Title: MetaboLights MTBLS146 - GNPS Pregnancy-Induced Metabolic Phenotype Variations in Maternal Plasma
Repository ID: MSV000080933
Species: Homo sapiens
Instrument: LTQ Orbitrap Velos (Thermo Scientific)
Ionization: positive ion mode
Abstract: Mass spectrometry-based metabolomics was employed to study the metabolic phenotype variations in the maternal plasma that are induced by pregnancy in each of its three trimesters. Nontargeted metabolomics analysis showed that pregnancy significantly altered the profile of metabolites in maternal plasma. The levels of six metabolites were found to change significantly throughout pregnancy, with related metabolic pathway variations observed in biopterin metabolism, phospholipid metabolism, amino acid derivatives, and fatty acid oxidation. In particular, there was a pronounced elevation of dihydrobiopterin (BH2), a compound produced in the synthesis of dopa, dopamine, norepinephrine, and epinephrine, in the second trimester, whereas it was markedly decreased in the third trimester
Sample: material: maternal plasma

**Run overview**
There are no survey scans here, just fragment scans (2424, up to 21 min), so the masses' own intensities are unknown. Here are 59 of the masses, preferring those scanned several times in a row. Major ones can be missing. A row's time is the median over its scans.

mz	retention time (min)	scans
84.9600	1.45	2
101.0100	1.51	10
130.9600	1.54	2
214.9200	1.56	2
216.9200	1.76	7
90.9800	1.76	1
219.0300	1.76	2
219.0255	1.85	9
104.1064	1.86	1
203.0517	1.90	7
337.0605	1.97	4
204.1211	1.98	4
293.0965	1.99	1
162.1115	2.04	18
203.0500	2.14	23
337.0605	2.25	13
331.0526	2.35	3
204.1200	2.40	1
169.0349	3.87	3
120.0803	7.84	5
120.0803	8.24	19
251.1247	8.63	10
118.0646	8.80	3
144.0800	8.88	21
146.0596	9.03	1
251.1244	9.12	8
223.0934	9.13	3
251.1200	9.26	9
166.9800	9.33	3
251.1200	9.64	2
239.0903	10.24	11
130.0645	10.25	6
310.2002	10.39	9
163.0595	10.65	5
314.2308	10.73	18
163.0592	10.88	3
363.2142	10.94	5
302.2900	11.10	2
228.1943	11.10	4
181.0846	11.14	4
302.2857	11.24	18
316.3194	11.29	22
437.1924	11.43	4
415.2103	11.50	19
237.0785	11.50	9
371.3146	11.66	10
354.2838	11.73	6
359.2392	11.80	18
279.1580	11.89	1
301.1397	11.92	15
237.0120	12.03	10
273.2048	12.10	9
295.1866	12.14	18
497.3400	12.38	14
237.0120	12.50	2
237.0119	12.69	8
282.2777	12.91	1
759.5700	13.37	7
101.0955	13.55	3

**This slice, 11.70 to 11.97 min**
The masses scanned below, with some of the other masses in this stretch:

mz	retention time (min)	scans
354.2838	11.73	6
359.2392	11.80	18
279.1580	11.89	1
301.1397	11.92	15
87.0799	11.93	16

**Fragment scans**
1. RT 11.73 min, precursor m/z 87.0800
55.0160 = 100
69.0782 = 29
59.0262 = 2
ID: Best ion formula, uncertain: C5H11O+. This scan alone may not settle the call. Some main peaks are unassigned, so the spectrum may be mixed.

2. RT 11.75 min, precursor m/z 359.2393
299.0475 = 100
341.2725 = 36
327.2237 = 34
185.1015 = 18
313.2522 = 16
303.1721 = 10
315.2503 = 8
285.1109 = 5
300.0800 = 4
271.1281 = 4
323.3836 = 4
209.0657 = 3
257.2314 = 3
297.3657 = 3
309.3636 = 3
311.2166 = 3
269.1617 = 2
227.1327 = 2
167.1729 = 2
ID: Reads as siloxane background ion. This scan alone may not settle the call.

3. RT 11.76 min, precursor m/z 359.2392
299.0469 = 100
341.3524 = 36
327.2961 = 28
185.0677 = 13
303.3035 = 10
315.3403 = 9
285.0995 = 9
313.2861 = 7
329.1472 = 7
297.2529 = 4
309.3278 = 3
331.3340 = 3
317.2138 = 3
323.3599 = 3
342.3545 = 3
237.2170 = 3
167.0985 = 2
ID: Reads as siloxane background ion. This scan alone may not settle the call.

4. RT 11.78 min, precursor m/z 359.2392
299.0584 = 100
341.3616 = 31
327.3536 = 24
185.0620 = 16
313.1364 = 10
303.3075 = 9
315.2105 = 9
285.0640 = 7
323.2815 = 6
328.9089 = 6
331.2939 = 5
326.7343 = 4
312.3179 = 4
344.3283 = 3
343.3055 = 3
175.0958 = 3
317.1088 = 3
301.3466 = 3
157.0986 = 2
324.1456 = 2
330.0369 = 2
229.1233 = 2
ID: Reads as siloxane background ion. This scan alone may not settle the call.

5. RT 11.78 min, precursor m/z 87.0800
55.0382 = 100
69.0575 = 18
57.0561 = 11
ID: Best ion formula, uncertain: C5H11O+. This scan alone may not settle the call. Some main peaks are unassigned, so the spectrum may be mixed.

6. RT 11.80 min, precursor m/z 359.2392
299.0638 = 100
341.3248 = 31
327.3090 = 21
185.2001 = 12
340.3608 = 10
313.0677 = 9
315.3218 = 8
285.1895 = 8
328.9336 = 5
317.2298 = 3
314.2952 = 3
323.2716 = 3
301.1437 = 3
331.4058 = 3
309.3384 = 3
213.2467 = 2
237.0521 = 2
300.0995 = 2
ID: Reads as siloxane background ion. This scan alone may not settle the call.

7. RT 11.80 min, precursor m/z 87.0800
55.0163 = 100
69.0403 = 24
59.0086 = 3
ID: Best ion formula, uncertain: C5H11O+. Some main peaks are unassigned, so the spectrum may be mixed.

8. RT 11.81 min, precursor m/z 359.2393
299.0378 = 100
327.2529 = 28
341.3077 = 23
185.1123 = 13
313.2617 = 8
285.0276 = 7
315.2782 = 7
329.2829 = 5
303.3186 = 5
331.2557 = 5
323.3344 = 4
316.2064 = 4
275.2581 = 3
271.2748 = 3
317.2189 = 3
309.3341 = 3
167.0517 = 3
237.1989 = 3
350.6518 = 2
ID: Reads as siloxane background ion. This scan alone may not settle the call.

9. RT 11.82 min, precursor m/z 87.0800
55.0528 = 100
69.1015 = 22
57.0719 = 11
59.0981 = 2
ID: Likely formula C5H10O ([M+H]+, ion C5H11O+). Class: Organooxygen compounds. This scan alone may not settle the call.
Annotated peaks:
- 55.0528 C4H7+ (CH4O lost)
Candidates for C5H10O [M+H]+, with the chance of each:
- Pentanal, CCCCC=O 0.06
- 2-Pentanone, CCCC(C)=O 0.05
- Isovaleraldehyde, CC(C)CC=O 0.04
- something else 0.85

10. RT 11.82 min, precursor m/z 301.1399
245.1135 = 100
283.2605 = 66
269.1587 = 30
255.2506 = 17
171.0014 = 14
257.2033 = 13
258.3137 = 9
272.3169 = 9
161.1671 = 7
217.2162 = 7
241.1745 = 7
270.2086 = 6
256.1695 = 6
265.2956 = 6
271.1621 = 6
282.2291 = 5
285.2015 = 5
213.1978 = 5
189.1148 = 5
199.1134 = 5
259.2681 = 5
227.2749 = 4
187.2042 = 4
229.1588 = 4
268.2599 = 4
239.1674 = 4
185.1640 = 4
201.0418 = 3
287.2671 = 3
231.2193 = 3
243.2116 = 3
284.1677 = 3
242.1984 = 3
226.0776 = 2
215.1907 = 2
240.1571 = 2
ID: Best ion formula, uncertain: C16H22NaO4+. Another ion of the same compound would help confirm this. Some main peaks are unassigned, so the spectrum may be mixed.

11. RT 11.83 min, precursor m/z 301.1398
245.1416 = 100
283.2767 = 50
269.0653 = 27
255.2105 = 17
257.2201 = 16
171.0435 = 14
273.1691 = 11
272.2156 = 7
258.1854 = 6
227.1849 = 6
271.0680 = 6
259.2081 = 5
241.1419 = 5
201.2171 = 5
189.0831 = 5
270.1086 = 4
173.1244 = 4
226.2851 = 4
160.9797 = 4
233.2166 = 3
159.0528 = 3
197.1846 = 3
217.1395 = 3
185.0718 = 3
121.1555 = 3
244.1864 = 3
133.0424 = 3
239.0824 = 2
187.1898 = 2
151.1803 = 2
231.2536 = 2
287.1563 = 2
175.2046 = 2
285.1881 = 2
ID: Best ion formula, uncertain: C16H22NaO4+. Another ion of the same compound would help confirm this. Some main peaks are unassigned, so the spectrum may be mixed.

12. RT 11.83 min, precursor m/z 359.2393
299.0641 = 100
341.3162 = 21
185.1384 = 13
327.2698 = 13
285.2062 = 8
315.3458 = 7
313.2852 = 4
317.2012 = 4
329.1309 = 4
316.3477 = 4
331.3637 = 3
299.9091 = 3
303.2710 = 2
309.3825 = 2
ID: Reads as siloxane background ion. This scan alone may not settle the call.

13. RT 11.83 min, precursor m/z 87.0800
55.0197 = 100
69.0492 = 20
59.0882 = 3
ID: Best ion formula, uncertain: C5H11O+. This scan alone may not settle the call. Some main peaks are unassigned, so the spectrum may be mixed.

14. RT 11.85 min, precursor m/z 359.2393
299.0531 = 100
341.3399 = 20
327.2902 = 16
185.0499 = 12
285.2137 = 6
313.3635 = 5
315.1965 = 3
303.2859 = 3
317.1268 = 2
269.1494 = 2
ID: Reads as siloxane background ion. This scan alone may not settle the call.

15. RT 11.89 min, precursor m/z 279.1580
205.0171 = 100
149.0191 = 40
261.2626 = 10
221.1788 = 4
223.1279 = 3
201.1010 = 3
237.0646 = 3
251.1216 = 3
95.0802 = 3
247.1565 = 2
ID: Ion formula C16H23O4+; adduct and structure open. This scan alone may not settle the call. Some main peaks are unassigned, so the spectrum may be mixed.

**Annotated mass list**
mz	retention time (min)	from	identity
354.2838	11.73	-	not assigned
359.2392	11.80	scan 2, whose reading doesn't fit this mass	not assigned
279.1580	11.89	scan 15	probably C16H23O4+ (the spectrum may be mixed)
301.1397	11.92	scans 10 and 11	tentatively C16H22NaO4+ (the spectrum may be mixed)
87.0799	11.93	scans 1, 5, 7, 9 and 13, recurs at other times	probably C5H10O [M+H]+ (perhaps background, or a peak's tail)